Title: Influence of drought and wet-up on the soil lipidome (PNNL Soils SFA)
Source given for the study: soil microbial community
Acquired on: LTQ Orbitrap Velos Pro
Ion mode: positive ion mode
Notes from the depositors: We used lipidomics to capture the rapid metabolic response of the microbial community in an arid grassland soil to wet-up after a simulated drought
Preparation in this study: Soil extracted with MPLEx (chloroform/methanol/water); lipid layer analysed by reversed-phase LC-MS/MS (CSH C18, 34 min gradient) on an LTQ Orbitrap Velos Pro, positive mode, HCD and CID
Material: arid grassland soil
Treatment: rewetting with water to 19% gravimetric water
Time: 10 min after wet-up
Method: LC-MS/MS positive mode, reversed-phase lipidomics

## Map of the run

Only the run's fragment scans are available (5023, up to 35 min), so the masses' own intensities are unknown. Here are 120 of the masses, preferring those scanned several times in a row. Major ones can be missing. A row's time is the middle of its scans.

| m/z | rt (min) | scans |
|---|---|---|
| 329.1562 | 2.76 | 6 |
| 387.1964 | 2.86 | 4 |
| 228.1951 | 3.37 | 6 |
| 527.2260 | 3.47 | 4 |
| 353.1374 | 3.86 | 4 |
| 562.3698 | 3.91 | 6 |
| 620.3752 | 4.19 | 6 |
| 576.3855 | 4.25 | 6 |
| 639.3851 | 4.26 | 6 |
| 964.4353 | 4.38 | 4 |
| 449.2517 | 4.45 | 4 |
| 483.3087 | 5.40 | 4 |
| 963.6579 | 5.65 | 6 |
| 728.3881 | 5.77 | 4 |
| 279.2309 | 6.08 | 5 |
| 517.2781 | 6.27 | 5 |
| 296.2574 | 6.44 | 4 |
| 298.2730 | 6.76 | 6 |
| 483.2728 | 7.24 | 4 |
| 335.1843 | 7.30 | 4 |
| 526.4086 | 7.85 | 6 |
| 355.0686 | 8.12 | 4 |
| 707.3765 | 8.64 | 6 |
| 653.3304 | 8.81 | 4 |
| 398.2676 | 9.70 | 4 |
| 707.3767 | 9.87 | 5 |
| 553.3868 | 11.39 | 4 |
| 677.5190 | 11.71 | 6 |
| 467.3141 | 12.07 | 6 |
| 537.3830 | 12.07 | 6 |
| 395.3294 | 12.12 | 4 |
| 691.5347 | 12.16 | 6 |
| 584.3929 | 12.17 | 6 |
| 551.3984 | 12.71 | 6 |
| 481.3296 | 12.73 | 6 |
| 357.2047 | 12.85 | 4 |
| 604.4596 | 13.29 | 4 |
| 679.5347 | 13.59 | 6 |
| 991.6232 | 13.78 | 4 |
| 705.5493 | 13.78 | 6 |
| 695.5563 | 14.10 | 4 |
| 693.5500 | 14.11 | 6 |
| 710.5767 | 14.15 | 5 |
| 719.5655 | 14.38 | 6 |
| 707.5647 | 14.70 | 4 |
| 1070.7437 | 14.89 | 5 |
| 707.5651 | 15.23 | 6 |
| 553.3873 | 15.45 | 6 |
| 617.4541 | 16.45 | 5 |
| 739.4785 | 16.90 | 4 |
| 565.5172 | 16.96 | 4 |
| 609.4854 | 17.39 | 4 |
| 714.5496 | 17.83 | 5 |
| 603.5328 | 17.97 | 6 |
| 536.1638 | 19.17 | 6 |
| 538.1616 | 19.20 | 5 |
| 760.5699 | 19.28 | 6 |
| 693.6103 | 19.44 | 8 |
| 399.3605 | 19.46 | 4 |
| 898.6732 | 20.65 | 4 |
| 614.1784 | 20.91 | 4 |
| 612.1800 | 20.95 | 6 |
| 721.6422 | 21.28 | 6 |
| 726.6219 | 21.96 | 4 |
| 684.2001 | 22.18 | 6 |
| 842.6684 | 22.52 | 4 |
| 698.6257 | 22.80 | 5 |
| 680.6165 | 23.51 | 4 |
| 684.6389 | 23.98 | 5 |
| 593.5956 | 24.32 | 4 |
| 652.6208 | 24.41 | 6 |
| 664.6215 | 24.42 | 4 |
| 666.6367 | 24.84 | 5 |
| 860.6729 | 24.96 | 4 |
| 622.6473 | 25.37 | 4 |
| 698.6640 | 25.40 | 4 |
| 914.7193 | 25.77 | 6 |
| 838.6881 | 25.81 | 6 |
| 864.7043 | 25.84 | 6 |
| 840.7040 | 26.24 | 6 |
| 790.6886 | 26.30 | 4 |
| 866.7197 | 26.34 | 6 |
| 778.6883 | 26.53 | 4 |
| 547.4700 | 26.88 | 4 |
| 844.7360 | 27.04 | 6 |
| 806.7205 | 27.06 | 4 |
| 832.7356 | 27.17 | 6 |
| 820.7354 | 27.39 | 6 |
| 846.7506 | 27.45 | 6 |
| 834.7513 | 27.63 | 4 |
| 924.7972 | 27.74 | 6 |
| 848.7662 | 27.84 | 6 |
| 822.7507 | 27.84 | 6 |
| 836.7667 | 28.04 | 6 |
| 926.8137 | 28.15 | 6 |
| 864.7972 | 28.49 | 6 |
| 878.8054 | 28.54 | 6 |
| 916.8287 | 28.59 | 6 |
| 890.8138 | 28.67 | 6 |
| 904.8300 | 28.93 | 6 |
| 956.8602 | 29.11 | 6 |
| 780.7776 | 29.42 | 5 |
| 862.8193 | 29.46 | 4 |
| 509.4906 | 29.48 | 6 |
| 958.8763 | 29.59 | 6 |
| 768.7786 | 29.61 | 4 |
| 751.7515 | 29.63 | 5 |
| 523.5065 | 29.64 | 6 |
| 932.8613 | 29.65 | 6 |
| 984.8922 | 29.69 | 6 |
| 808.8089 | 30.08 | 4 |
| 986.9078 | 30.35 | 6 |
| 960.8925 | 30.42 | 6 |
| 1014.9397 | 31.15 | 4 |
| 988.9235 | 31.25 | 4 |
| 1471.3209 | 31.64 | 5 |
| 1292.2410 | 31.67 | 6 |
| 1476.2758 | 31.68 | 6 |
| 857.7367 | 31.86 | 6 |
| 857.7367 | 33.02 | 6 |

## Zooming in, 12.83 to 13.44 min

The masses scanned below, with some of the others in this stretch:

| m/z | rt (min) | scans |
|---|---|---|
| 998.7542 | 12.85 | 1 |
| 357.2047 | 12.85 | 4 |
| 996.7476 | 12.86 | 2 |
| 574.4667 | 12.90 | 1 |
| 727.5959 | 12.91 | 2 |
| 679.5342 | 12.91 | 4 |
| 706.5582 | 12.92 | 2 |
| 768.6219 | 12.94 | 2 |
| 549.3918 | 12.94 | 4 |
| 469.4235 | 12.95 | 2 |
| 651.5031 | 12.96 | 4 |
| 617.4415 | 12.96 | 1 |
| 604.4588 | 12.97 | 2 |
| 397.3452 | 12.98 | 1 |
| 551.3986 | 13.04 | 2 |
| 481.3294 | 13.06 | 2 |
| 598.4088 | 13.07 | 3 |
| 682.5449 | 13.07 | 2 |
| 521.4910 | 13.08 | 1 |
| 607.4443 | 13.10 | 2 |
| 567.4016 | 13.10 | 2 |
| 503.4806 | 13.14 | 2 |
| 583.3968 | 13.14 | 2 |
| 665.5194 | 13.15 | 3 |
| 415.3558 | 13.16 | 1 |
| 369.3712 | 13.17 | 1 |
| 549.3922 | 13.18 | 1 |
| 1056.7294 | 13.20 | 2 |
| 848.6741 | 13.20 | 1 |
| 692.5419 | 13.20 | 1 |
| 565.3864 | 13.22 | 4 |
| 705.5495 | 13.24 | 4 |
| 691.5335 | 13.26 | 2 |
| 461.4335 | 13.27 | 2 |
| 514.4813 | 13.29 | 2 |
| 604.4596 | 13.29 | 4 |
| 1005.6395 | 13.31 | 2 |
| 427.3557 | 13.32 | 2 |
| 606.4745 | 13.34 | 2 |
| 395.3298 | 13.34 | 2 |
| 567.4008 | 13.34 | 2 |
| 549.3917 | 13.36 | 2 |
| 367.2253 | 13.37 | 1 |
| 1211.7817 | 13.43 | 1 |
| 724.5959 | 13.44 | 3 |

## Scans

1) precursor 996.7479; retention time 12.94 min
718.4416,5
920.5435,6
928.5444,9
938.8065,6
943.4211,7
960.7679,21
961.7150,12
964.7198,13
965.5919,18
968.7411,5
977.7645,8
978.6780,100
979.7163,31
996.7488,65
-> Precursor loses CH4O to 964.7198, H2O + NH3 to 961.7150.

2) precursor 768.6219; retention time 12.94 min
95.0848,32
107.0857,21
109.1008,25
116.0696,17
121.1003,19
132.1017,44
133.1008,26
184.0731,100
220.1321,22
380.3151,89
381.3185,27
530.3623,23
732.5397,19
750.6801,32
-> Tentatively the lipid PE O-40:2 (C45H88NO7P, [M+H-H2O]+). Estimated probability 0.58.
Fragment ions: 95.0848: C7H11+ | 107.0857: C8H11+ | 109.1008: C8H13+ | 116.0696: C5H10NO2+ | 121.1003: C9H13+ | 132.1017: C6H14NO2+ | 133.1008: C10H13+ | 184.0731: C5H15NO4P+ | 220.1321: C13H18NO2+ | 380.3151: C23H42NO3+

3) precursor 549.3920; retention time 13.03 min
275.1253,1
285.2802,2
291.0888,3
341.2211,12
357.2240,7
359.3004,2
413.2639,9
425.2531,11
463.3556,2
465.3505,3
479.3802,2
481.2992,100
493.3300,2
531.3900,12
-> Best ion formula, uncertain: C36H53O4+. This scan alone may not settle the call. Much of the strong signal is not assigned to this ion.

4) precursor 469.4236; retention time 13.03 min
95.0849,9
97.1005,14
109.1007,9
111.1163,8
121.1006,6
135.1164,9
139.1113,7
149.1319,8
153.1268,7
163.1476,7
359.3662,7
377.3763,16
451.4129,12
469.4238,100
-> Tentatively the lipid MG 26:1 (C29H56O4, [M+H]+). Estimated probability 0.61.
Fragment ions: 95.0849: C7H11+ | 97.1005: C7H13+ | 109.1007: C8H13+ | 111.1163: C8H15+ | 121.1006: C9H13+ | 135.1164: C10H15+ | 139.1113: C9H15O+ | 149.1319: C11H17+ | 153.1268: C10H17O+ | 163.1476: C12H19+ | 359.3662: C26H47+ | 377.3763: C26H49O+ loss of C3H8O3 | 451.4129: C29H55O3+ loss of H2O | 469.4238: C29H57O4+ (precursor)

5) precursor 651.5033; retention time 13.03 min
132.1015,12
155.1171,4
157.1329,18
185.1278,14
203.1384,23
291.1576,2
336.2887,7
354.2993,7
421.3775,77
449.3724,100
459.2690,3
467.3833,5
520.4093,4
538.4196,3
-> Low-mass fragments fit 157.1329 C8H17N2O+, 132.1015 C6H14NO2+.

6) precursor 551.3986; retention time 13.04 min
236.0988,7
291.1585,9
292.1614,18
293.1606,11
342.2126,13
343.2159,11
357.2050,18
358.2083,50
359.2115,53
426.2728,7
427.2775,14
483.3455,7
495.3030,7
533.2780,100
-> Best ion formula, uncertain: C36H53O4+. The selected precursor is its M+2 isotope peak.

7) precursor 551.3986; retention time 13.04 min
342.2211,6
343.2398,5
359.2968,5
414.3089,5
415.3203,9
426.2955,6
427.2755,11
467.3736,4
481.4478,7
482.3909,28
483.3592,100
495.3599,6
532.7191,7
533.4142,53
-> Best ion formula, uncertain: C36H53O4+. The selected precursor is its M+2 isotope peak. Estimated probability 0.67.

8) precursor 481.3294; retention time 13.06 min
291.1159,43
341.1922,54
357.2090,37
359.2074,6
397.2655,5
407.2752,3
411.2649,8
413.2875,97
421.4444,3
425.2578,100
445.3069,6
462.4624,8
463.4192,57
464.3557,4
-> Best ion formula, uncertain: C31H45O4+. This scan alone may not settle the call. Much of the strong signal is not assigned to this ion.

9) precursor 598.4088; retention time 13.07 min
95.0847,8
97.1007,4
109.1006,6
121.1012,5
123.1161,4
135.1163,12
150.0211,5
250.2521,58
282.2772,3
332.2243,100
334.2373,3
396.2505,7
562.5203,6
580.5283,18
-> Low-mass fragments fit 135.1163 C10H15+, 109.1006 C8H13+, 95.0847 C7H11+.

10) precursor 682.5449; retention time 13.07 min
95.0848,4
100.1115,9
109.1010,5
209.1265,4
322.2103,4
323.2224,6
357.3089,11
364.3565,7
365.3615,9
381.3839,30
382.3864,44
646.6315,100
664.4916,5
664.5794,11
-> Low-mass fragments fit 109.1010 C8H13+, 100.1115 C6H14N+.

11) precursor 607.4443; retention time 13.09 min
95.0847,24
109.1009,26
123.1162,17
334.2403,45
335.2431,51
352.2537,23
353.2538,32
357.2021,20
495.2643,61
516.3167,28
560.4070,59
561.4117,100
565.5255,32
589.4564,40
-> Low-mass fragments fit 123.1162 C9H15+, 109.1009 C8H13+, 95.0847 C7H11+.

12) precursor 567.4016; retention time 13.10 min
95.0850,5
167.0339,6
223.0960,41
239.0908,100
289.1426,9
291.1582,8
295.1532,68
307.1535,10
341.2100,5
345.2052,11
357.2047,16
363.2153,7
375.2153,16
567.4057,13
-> [M+H]+ of C36H54O5; a weak lead is Furoadhyperforin B, CCC(C)C(=O)C12C(=O)C3=C(OC(C(C)(C)O)C3)C(CC=C(C)C)(CC(CC=C(C)C)C1(C)CCC=C(C)C)C2=O or something close to it. Estimated probability 0.52.
Fragment ions: 95.0850: C7H11+ | 167.0339: C8H7O4+ | 223.0960: C12H15O4+ | 239.0908: C12H15O5+ | 289.1426: C17H21O4+ | 291.1582: C17H23O4+ | 295.1532: C16H23O5+ | 307.1535: C17H23O5+ | 341.2100: C22H29O3+ | 345.2052: C21H29O4+ | 357.2047: C22H29O4+ | 363.2153: C21H31O5+ | 375.2153: C22H31O5+ loss of C14H24 | 567.4057: C36H55O5+ (precursor)

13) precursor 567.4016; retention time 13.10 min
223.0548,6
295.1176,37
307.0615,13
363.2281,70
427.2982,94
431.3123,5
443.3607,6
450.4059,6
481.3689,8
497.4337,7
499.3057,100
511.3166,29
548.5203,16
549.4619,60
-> Composition C36H55O5+; not identified further. This scan alone may not settle the call. Much of the strong signal is not assigned to this ion.

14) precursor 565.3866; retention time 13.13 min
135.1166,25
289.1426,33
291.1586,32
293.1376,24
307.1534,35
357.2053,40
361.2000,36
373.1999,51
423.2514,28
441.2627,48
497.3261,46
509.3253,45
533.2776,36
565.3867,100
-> Ion C36H53O5+, likely [M+H]+ of C36H52O5; structure open. Estimated probability 0.72.
Fragment ions: 135.1166: C10H15+ | 289.1426: C17H21O4+ | 291.1586: C17H23O4+ | 293.1376: C16H21O5+ | 307.1534: C17H23O5+ | 357.2053: C22H29O4+ | 361.2000: C21H29O5+ | 373.1999: C22H29O5+ loss of C14H24 | 423.2514: C27H35O4+ loss of C9H18O | 441.2627: C27H37O5+ loss of C9H16 | 497.3261: C31H45O5+ loss of C5H8 | 509.3253: C32H45O5+ loss of C4H8 | 565.3867: C36H53O5+ (precursor)

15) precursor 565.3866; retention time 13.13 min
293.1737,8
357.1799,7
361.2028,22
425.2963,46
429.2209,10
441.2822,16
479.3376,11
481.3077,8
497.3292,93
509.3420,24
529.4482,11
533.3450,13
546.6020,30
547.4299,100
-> Composition C36H53O5+; not identified further. This scan alone may not settle the call. Much of the strong signal is not assigned to this ion.

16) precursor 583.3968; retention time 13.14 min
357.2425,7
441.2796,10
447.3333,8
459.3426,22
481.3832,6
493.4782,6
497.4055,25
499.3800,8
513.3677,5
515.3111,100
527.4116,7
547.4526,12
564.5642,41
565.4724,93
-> Composition C36H55O6+; not identified further. This scan alone may not settle the call. Much of the strong signal is not assigned to this ion.

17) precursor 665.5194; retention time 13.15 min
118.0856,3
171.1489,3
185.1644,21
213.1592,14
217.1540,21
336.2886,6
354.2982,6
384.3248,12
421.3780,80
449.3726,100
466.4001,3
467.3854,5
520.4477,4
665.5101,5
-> Best ion formula, uncertain: C37H69N4O6+. Estimated probability 0.63.
Fragment ions: 185.1644: C10H21N2O+ | 213.1592: C11H21N2O2+ | 217.1540: C10H21N2O3+ | 336.2886: C21H38NO2+ | 354.2982: C21H40NO3+ | 384.3248: C26H42NO+ | 421.3780: C26H49N2O2+ | 449.3726: C27H49N2O3+

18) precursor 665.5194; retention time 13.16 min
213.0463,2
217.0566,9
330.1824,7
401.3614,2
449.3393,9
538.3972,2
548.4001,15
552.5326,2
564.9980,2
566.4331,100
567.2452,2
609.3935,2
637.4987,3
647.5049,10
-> Ranked ion formulas (unconfirmed): C35H74N2O7P+, score 0.80. If right, neutral C35H73N2O7P, [M+H]+. Assuming C35H74N2O7P+: fragments: 566.4331 C33H61NO4P+, 449.3393 C24H50O5P+, 330.1824 C16H29NO4P+.

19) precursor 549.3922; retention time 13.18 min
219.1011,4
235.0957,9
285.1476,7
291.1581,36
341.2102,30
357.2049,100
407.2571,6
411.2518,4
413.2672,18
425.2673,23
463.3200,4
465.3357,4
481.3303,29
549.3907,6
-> Best ion formula, uncertain: C36H53O4+. Estimated probability 0.79.
Fragment ions: 235.0957: C13H15O4+ | 285.1476: C18H21O3+ | 291.1581: C17H23O4+ | 341.2102: C22H29O3+ | 357.2049: C22H29O4+ loss of C14H24 | 407.2571: C27H35O3+ loss of C9H18O | 411.2518: C26H35O4+ loss of C10H18 | 413.2672: C26H37O4+ loss of C10H16 | 425.2673: C27H37O4+ loss of C9H16 | 463.3200: C31H43O3+ loss of C5H10O | 465.3357: C31H45O3+ loss of C5H8O | 481.3303: C31H45O4+ loss of C5H8 | 549.3907: C36H53O4+ (precursor)

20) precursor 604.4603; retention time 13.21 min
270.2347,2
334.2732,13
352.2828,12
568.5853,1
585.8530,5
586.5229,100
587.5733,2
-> Composition C33H66NO6S+; not identified further. This scan alone may not settle the call. Much of the strong signal is not assigned to this ion.

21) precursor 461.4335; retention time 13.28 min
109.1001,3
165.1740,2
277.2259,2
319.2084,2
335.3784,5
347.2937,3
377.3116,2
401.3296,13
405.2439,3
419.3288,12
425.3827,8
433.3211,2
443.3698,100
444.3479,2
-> Best ion formula, uncertain: C31H57O2+. This scan alone may not settle the call. Much of the strong signal is not assigned to this ion.

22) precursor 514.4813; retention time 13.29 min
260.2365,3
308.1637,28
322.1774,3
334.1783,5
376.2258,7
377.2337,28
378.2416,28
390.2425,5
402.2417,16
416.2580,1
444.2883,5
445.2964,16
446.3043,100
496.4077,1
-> Best ion formula, uncertain: C31H64NO4+. This scan alone may not settle the call. Much of the strong signal is not assigned to this ion.

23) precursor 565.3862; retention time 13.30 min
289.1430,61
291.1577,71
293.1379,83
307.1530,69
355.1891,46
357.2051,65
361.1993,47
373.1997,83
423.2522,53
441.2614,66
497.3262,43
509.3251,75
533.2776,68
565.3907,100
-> Ranked ion formulas (unconfirmed): C36H53O5+, score 0.71. Assuming C36H53O5+: fragments: 509.3251 C32H45O5+, 497.3262 C31H45O5+, 441.2614 C27H37O5+, 423.2522 C27H35O4+, 373.1997 C22H29O5+, 361.1993 C21H29O5+, 357.2051 C22H29O4+, 355.1891 C22H27O4+, 307.1530 C17H23O5+, 293.1379 C16H21O5+, 291.1577 C17H23O4+, 289.1430 C17H21O4+. Precursor loses C4H8 to 509.3251, C5H8 to 497.3262.

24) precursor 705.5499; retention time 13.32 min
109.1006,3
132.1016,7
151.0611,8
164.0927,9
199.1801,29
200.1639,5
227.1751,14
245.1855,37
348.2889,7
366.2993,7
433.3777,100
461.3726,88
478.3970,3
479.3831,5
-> Ranked ion formulas (unconfirmed): C40H73N4O6+, score 0.13. Low-mass fragments fit 132.1016 C6H14NO2+.

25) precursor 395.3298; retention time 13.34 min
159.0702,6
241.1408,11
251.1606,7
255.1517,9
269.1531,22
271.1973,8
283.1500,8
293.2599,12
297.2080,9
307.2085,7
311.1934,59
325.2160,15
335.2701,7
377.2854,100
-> Composition C28H43O+; not identified further. This scan alone may not settle the call. Much of the strong signal is not assigned to this ion.

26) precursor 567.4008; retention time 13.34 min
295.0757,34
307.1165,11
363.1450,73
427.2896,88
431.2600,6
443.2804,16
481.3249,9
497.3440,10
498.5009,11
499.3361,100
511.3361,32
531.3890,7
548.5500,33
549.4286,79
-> Composition C36H55O5+; not identified further. This scan alone may not settle the call. Much of the strong signal is not assigned to this ion.

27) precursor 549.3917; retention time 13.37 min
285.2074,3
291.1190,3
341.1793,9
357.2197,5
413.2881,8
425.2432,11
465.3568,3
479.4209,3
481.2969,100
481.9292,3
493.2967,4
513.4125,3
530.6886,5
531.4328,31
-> Best ion formula, uncertain: C36H53O4+. This scan alone may not settle the call. Much of the strong signal is not assigned to this ion.

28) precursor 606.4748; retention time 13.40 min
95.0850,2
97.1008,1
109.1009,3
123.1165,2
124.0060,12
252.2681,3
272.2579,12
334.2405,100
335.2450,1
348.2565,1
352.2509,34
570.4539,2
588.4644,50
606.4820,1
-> Ion C33H68NO6S+, likely [M+H]+ of C33H67NO6S; structure open. Estimated probability 0.84.
Structure candidates for C33H67NO6S [M+H]+, most likely first: CC(C)CCCCCCCCCCCC(O)C(=O)NC(CS(=O)(=O)O)C(O)CCCCCCCCCCCC(C)C (in silico): 0.07 | CCCCCCCCCCCCCCC(O)C(=O)NC(CS(=O)(=O)O)C(O)CCCCCCCCCCCCCC: 0.04 | other: 0.89
Fragment ions: 124.0060: C2H6NO3S+ | 272.2579: C16H34NO2+ | 334.2405: C17H36NO3S+ | 352.2509: C17H38NO4S+ | 588.4644: C33H66NO5S+ loss of H2O

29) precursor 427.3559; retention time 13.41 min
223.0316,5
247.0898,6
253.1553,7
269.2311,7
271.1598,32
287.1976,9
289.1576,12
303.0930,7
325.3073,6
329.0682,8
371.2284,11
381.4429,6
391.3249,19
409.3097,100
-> Composition C29H47O2+; not identified further. This scan alone may not settle the call. Much of the strong signal is not assigned to this ion.

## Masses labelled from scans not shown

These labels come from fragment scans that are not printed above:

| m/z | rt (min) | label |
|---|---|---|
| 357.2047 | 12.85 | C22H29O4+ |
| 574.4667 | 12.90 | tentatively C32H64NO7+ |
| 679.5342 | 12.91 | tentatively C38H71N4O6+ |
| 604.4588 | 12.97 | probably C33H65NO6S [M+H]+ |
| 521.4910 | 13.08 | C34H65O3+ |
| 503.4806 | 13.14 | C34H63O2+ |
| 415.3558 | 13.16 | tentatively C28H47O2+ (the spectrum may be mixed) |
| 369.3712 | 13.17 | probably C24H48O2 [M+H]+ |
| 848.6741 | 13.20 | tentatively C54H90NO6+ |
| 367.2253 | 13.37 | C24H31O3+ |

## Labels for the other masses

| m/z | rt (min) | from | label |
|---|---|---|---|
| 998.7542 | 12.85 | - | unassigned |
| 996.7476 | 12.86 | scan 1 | unassigned |
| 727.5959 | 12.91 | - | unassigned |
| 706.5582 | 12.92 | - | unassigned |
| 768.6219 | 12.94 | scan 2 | tentatively PE O-40:2, C45H88NO7P [M+H-H2O]+ |
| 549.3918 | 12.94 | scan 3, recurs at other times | tentatively C36H53O4+ (the spectrum may be mixed) (perhaps background, or a peak's tail) |
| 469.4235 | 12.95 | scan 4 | tentatively MG 26:1, C29H56O4 [M+H]+ |
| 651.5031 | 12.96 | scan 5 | unassigned |
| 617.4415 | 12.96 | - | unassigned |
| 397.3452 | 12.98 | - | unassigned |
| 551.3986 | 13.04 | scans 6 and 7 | perhaps an isotope peak of C36H53O4+ |
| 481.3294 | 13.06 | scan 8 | tentatively C31H45O4+ (the spectrum may be mixed) |
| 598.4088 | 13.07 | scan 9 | unassigned |
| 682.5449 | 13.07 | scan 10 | unassigned |
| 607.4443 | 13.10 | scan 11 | unassigned |
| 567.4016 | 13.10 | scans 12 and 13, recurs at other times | tentatively Furoadhyperforin B or an isomer, C36H54O5 [M+H]+ (perhaps background, or a peak's tail) |
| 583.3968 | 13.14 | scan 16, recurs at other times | probably C36H55O6+ (the spectrum may be mixed) (perhaps background, or a peak's tail) |
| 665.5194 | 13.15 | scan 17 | tentatively C37H69N4O6+ |
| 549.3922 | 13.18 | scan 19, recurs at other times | tentatively C36H53O4+ (perhaps background, or a peak's tail) |
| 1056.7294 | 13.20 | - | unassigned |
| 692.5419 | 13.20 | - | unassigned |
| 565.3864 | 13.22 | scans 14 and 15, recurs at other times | probably C36H52O5 [M+H]+ (perhaps background, or a peak's tail) |
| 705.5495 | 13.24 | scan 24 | unassigned |
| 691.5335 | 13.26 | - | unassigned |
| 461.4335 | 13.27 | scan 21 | tentatively C31H57O2+ (the spectrum may be mixed) |
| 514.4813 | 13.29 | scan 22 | tentatively C31H64NO4+ (the spectrum may be mixed) |
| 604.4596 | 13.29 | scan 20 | probably C33H66NO6S+ (the spectrum may be mixed) |
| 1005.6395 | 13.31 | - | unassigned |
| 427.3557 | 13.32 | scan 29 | probably C29H47O2+ (the spectrum may be mixed) |
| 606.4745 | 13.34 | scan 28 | probably C33H67NO6S [M+H]+ |
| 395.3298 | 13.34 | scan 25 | probably C28H43O+ (the spectrum may be mixed) |
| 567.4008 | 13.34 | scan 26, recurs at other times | probably C36H55O5+ (the spectrum may be mixed) (perhaps background, or a peak's tail) |
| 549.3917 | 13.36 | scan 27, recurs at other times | tentatively C36H53O4+ (the spectrum may be mixed) (perhaps background, or a peak's tail) |
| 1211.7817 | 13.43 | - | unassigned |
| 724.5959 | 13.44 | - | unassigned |